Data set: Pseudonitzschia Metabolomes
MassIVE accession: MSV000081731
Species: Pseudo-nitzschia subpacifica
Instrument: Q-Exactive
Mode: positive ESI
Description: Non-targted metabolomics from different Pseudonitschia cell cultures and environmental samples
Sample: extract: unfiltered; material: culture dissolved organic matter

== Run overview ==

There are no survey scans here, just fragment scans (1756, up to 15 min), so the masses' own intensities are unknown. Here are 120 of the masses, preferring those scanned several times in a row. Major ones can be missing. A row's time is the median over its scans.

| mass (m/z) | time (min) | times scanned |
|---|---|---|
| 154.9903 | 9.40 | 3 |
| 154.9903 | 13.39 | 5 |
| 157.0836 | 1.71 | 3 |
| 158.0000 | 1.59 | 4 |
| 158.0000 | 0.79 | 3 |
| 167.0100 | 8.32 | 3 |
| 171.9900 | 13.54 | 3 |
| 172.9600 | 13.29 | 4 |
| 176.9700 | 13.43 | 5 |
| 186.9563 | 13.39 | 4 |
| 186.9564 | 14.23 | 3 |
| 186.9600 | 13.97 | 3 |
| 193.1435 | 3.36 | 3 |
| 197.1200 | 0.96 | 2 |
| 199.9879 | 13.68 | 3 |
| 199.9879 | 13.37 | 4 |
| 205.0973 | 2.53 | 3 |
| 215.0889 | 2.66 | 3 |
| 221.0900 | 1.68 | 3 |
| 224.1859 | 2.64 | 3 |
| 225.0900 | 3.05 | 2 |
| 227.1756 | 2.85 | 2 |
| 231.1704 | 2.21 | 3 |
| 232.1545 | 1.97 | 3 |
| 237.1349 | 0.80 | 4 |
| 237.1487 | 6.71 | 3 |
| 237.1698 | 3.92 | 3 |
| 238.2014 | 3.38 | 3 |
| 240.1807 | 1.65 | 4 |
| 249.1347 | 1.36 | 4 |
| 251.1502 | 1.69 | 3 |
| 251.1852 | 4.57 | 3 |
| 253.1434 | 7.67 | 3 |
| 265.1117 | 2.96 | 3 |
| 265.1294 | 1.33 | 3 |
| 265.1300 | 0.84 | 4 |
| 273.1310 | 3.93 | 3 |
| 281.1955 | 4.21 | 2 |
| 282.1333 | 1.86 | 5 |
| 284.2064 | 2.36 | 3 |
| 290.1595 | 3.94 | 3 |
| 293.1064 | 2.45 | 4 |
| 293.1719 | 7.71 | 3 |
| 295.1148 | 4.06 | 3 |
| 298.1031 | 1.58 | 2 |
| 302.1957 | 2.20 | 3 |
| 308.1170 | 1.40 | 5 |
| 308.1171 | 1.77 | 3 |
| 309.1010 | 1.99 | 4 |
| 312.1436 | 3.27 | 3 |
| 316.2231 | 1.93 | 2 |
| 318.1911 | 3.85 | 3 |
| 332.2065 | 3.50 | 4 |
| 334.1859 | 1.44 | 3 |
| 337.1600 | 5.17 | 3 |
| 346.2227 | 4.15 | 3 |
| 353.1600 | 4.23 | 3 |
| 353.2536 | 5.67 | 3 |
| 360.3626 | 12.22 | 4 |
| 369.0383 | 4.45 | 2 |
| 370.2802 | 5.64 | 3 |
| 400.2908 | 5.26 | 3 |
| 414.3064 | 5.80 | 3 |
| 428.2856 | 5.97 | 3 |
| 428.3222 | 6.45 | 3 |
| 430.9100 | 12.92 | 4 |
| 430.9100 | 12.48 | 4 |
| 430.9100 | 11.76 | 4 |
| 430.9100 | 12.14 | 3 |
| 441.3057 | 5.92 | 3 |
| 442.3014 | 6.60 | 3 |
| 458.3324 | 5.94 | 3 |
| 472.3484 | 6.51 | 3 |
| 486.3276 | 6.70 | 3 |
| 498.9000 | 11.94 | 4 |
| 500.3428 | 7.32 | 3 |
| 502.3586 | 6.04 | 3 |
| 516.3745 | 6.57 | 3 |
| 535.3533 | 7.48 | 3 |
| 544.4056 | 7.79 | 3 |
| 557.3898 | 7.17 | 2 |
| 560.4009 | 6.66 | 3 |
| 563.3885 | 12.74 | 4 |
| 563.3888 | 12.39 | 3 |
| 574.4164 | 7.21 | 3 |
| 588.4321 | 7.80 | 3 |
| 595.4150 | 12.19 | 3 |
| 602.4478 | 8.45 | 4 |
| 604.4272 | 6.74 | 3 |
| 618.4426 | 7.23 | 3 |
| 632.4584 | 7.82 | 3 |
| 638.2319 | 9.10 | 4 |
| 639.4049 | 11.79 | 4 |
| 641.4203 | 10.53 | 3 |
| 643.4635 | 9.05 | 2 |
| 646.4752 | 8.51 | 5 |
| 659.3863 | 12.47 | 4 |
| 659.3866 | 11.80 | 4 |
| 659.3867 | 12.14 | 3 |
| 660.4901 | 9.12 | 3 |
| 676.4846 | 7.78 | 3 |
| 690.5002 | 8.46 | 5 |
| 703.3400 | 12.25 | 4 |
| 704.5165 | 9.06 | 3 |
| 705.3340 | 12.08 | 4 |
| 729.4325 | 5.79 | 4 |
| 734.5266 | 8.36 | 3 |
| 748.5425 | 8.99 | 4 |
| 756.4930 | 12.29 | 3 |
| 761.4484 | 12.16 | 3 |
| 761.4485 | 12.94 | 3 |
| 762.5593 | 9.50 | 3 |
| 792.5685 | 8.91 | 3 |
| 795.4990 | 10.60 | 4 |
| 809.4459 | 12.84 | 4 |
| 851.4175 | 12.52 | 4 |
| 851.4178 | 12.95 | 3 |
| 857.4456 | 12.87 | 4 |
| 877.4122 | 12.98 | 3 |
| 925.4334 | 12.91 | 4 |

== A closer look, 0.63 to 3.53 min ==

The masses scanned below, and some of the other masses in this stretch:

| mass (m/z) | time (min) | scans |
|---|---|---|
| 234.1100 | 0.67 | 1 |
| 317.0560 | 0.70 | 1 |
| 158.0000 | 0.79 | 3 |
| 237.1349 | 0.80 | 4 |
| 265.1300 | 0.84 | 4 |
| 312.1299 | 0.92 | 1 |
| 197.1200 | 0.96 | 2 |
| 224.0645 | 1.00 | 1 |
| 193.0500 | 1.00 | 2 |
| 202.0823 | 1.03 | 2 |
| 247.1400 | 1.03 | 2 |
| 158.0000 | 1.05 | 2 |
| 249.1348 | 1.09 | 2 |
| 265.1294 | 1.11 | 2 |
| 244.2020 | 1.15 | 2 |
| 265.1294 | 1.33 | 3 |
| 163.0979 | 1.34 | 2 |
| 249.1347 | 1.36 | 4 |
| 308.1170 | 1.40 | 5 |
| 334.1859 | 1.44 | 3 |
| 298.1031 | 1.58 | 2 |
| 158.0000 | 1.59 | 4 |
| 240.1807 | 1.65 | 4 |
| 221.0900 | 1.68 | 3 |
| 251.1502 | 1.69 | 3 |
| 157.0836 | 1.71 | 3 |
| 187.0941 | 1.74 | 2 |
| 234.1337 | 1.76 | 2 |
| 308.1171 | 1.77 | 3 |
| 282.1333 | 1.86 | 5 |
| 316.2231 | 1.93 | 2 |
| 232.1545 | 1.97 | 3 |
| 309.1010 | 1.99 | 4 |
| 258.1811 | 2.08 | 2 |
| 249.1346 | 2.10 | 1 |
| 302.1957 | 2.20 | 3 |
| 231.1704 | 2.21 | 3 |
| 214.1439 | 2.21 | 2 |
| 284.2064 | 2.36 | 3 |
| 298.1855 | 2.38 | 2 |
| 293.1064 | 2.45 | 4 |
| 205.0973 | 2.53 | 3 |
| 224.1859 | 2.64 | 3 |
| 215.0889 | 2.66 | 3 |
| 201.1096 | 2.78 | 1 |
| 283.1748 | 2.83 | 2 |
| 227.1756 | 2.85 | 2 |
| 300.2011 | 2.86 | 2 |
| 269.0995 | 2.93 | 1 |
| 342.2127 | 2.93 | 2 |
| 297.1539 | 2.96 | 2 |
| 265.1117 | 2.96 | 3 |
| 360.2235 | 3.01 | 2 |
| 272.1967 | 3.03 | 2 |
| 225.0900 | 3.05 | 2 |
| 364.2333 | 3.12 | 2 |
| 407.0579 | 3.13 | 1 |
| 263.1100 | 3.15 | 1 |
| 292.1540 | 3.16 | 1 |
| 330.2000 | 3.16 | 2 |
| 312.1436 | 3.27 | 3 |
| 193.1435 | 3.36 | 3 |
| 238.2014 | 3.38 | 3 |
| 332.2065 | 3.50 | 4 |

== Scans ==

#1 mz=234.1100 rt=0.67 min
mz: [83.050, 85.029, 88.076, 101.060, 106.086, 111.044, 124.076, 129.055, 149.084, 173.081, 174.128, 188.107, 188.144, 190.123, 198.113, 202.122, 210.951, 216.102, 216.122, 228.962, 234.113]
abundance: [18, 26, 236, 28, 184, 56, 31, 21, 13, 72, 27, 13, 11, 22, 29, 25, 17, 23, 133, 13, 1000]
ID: By mass alone: 173.081 C8H13O4+, 124.076 C7H10NO+, 111.044 C6H7O2+, 106.086 C4H12NO2+, 88.076 C4H10NO+.

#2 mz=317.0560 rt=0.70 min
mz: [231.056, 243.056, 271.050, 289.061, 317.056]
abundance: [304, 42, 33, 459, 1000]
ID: Losses from the precursor: CO to 289.061, C3H2O3 to 231.056.

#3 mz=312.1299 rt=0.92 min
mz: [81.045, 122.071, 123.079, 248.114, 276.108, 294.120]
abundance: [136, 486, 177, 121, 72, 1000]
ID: Ranked ion formulas (unconfirmed): C12H18N5O5+ 0.88. Top candidate: [M+H]+ of C12H17N5O5. Losses from the precursor: H2O to 294.120, CH2O2 + H2O to 248.114. By mass alone: 122.071 C6H8N3+, 81.045 C4H5N2+.

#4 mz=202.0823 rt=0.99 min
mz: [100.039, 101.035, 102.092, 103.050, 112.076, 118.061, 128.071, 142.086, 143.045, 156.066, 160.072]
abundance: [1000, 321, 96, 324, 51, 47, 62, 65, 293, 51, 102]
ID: Likely formula C7H11N3O4 ([M+H]+, ion C7H12N3O4+). Confidence 0.83. Likely class: Carboxylic acids and derivatives.

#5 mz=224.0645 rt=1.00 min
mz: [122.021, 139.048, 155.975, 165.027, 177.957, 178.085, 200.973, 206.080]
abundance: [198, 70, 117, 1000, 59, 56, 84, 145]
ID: Comes out with scan 4, and the two masses fit one molecule, C7H11N3O4, as [M+H]+ there and [M+Na]+ here. That would make the ion C7H11N3NaO4+.

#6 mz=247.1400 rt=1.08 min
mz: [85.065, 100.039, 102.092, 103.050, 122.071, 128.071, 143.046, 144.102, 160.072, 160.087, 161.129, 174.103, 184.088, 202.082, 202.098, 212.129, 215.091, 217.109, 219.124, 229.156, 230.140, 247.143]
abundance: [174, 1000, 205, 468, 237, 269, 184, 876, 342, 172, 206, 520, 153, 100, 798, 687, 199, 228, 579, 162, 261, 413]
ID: Losses from the precursor: C2H7N to 202.082. By mass alone: 161.129 C7H17N2O2+, 144.102 C7H14NO2+, 128.071 C6H10NO2+, 103.050 C3H7N2O2+, 100.039 C4H6NO2+.

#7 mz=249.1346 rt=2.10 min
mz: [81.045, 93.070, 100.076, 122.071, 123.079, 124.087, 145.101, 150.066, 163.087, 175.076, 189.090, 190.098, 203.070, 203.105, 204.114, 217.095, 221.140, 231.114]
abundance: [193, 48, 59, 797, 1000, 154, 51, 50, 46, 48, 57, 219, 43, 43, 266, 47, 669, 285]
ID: Ranked ion formulas (unconfirmed): C12H17N4O2+ 0.81. Losses from the precursor: CO to 221.140, CH3NO to 204.114. By mass alone: 145.101 C11H13+, 124.087 C6H10N3+, 122.071 C6H8N3+, 100.076 C5H10NO+, 81.045 C4H5N2+.

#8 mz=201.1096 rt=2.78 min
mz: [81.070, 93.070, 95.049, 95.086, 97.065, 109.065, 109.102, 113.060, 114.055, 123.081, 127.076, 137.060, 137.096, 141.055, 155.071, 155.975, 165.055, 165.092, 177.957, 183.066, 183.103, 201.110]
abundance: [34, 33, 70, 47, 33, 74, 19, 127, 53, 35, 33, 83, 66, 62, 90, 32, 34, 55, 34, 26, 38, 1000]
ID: The ion is C8H18NaO4+. Another ion of the same compound would help confirm this.

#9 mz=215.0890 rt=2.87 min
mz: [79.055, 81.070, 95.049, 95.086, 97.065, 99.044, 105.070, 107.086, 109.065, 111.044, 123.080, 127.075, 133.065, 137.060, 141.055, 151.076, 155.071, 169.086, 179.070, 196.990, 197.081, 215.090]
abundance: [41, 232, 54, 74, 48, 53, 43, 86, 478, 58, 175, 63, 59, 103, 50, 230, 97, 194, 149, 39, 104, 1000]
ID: Ion formula probably C8H16NaO5+. The call may need more than this one scan. Confidence 0.74.

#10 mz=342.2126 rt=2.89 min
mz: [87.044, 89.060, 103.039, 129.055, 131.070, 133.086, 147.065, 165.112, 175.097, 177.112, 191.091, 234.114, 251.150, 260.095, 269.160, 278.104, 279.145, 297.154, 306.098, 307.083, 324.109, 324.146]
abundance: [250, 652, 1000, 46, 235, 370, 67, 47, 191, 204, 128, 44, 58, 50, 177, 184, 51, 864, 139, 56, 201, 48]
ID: Tentatively CCOC(=O)COCCOCCOCCOCCOCCO or a related isomer (C14H28O8, [M+NH4]+). Confidence 0.51.
Ranked candidates for C14H28O8 [M+NH4]+: CCOC(=O)COCCOCCOCCOCCOCCO: 0.42; not listed: 0.58

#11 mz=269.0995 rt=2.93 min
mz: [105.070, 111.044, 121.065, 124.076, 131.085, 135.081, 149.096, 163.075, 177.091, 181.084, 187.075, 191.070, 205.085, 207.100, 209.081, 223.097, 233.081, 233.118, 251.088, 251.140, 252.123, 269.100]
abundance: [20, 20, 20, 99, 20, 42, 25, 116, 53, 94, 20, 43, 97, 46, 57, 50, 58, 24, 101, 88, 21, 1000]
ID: Likely formula C11H18O6 ([M+Na]+, ion C11H18NaO6+). Confidence 0.85.

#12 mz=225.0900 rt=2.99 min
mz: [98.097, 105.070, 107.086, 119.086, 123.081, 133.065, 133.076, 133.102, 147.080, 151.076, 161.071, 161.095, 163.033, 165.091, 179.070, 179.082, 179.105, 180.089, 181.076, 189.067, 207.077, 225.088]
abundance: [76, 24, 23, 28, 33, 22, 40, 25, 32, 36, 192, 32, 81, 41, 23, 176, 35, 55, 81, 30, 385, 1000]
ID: Likely formula C10H12N2O4 ([M+H]+, ion C10H13N2O4+). Confidence 0.82.

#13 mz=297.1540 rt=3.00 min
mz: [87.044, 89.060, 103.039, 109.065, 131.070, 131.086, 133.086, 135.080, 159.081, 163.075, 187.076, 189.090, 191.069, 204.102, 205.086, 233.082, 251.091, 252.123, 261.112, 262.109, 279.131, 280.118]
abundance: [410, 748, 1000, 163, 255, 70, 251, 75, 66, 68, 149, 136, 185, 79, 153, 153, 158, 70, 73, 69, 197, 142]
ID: Ion formula probably C12H25O8+. Confidence 0.82.

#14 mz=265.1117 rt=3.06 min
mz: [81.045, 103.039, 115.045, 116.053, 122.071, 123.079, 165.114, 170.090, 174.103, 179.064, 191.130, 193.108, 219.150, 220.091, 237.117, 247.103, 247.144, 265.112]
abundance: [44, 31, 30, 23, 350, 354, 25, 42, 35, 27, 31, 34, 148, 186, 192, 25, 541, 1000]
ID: Assigned ions: 237.117 C11H17N4S+, 122.071 C6H8N3+. Ion formula probably C12H17N4OS+. Confidence 0.60.

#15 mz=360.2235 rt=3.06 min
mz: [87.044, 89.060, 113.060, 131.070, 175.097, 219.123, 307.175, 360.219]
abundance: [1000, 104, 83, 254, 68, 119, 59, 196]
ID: By mass alone: 131.070 C6H11O3+, 113.060 C6H9O2+, 89.060 C4H9O2+, 87.044 C4H7O2+.

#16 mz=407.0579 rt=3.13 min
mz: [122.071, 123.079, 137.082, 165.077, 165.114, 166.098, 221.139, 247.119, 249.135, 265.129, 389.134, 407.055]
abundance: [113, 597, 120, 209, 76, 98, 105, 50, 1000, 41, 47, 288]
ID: By mass alone: 166.098 C8H12N3O+, 165.114 C8H13N4+, 137.082 C6H9N4+, 122.071 C6H8N3+.

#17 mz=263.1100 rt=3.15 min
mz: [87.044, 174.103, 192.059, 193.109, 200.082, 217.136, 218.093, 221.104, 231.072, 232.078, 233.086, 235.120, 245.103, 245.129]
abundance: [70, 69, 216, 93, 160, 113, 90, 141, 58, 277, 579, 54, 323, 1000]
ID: By mass alone: 87.044 C4H7O2+.

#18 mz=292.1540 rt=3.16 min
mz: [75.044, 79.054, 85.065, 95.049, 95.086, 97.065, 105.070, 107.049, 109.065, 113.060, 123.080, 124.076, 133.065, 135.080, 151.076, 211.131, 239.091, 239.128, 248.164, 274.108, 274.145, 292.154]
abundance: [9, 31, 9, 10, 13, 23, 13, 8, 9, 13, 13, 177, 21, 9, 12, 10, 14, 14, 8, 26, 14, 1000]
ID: Ion formula probably C16H22NO4+. Confidence 0.87.

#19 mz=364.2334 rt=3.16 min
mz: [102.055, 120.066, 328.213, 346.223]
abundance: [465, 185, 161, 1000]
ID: Likely formula C17H33NO7 ([M+H]+, ion C17H34NO7+). Confidence 0.73.

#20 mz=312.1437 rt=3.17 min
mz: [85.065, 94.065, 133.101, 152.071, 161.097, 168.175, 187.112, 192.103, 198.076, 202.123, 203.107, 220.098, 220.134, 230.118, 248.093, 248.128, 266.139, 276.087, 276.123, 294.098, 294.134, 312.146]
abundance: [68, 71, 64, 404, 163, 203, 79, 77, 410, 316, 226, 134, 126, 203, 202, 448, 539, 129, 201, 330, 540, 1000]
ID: Tentatively Domoic acid, CC(=CC=CC(C)C(=O)O)C1CNC(C(=O)O)C1CC(=O)O or a related isomer (C15H21NO6, [M+H]+). Confidence 0.56.
Ranked candidates for C15H21NO6 [M+H]+: Domoic acid, CC(=CC=CC(C)C(=O)O)C1CNC(C(=O)O)C1CC(=O)O: 0.45; not listed: 0.55

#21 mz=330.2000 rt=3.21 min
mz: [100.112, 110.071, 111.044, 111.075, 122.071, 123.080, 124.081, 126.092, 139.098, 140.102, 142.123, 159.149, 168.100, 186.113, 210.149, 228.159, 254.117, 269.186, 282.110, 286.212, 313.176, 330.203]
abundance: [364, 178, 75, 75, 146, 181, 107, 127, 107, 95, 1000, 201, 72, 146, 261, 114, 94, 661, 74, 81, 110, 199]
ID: By mass alone: 159.149 C8H19N2O+, 142.123 C8H16NO+, 123.080 C8H11O+, 110.071 C5H8N3+, 100.112 C6H14N+. Often a marker: 110.071 (histidine immonium); isomers are possible.

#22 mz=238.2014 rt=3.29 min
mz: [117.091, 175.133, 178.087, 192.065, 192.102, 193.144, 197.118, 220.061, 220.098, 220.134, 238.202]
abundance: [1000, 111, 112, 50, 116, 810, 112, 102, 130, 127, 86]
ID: Likely formula C11H24O4 ([M+NH4]+, ion C11H28NO4+). This scan alone may not settle the call. Confidence 0.81.

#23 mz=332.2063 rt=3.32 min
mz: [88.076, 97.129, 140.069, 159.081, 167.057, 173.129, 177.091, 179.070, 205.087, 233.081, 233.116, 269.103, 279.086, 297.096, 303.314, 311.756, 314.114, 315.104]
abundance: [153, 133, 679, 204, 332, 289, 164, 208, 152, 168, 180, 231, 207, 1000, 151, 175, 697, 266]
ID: By mass alone: 173.129 C8H17N2O2+, 167.057 C6H7N4O2+, 88.076 C4H10NO+.

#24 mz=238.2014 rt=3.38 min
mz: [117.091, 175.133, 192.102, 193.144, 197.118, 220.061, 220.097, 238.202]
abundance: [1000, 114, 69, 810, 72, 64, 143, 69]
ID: Ion formula probably C11H28NO4+. Confidence 0.67. Likely class: Organooxygen compounds.
Ranked candidates for C11H24O4 [M+NH4]+: 1-[1-(1-ethoxypropan-2-yloxy)propan-2-yloxy]propan-2-ol, CCOCC(C)OCC(C)OCC(C)O: 0.12; 3-[3-(3-ethoxypropoxy)propoxy]propan-1-ol, CCOCCCOCCCOCCCO: 0.05; not listed: 0.83

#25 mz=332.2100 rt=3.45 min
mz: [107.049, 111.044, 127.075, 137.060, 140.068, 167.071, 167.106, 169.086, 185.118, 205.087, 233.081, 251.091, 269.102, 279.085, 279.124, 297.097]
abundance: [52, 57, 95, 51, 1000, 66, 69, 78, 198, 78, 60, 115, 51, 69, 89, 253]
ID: By mass alone: 127.075 C7H11O2+, 111.044 C6H7O2+, 107.049 C7H7O+.

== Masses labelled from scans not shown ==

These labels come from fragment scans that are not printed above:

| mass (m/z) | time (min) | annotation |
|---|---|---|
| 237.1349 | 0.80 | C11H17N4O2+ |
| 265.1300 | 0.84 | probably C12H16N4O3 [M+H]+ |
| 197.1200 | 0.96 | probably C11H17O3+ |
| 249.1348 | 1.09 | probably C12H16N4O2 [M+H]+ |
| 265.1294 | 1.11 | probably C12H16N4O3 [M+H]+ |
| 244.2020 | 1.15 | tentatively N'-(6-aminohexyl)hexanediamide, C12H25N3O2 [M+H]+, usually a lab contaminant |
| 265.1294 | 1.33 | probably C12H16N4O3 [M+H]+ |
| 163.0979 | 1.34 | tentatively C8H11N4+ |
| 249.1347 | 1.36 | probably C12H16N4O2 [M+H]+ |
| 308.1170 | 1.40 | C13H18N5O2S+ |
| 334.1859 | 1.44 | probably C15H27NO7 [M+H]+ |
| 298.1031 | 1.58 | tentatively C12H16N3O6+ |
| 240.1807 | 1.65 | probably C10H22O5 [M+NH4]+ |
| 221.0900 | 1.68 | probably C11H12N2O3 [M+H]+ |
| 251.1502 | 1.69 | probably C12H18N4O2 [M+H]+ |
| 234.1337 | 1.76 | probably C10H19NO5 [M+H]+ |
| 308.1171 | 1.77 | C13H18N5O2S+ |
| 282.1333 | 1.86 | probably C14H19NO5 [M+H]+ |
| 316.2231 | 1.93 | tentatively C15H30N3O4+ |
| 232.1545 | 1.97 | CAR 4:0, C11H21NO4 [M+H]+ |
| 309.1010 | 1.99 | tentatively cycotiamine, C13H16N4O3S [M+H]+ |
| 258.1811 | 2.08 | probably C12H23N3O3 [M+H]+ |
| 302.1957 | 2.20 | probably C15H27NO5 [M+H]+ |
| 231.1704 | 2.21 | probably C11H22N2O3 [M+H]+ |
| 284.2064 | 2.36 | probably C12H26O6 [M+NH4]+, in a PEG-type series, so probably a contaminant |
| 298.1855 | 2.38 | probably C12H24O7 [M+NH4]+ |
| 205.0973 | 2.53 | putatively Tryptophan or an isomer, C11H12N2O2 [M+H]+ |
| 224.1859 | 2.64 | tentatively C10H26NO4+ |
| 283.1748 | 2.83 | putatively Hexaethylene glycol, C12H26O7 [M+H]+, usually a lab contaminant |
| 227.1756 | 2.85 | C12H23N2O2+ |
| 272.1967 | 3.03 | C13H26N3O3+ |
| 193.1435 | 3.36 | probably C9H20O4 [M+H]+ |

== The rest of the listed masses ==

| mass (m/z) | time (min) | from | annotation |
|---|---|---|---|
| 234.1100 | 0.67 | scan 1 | not assigned |
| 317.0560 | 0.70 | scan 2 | not assigned |
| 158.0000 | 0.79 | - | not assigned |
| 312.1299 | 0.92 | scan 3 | not assigned |
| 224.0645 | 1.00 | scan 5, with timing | probably [M+Na]+ of the molecule that gives 202.0823 (C7H11N3O4) |
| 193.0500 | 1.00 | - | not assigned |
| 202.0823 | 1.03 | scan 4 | probably C7H11N3O4 [M+H]+ |
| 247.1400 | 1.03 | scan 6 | not assigned |
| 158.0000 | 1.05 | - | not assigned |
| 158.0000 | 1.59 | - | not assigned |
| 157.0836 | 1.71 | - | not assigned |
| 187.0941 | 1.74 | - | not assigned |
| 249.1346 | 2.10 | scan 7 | not assigned |
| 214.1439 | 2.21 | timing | probably [M+H-NH3]+ of the molecule that gives 231.1704 (C11H22N2O3) |
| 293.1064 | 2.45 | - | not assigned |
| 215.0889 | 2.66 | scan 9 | tentatively C8H16NaO5+ |
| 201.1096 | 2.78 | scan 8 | probably C8H18NaO4+ |
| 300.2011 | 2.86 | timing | probably [M+NH4]+ of the molecule that gives 283.1748 (putatively Hexaethylene glycol), usually a lab contaminant |
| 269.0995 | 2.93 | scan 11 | probably C11H18O6 [M+Na]+ |
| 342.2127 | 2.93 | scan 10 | tentatively CCOC(=O)COCCOCCOCCOCCOCCO or an isomer, C14H28O8 [M+NH4]+, usually a lab contaminant |
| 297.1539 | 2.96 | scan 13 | tentatively C12H25O8+ |
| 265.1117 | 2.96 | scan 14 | tentatively C12H17N4OS+ |
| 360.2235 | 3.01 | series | probably a PEG-type polymer or detergent, one of a series with steps of C2H4O |
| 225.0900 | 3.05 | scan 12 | probably C10H12N2O4 [M+H]+ |
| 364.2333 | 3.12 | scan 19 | probably C17H33NO7 [M+H]+ |
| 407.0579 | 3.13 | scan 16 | not assigned |
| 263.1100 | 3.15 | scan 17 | not assigned |
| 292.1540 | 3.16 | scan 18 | tentatively C16H22NO4+ |
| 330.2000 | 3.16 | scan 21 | not assigned |
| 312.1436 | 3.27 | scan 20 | tentatively Domoic acid or an isomer, C15H21NO6 [M+H]+ |
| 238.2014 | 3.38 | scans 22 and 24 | probably C11H24O4 [M+NH4]+ |
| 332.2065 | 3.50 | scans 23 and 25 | not assigned |

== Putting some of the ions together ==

- At 1.03 min, 2 masses probably come from one molecule, C7H11N3O4: 202.0823 [M+H]+ and 224.0645 [M+Na]+.
- At 2.21 min, 2 masses probably come from one molecule, C11H22N2O3: 231.1704 [M+H]+ and 214.1439 [M+H-NH3]+.
- At 2.83 min, 2 masses probably come from one molecule, putatively Hexaethylene glycol (C12H26O7), usually a lab contaminant: 283.1748 [M+H]+ and 300.2011 [M+NH4]+.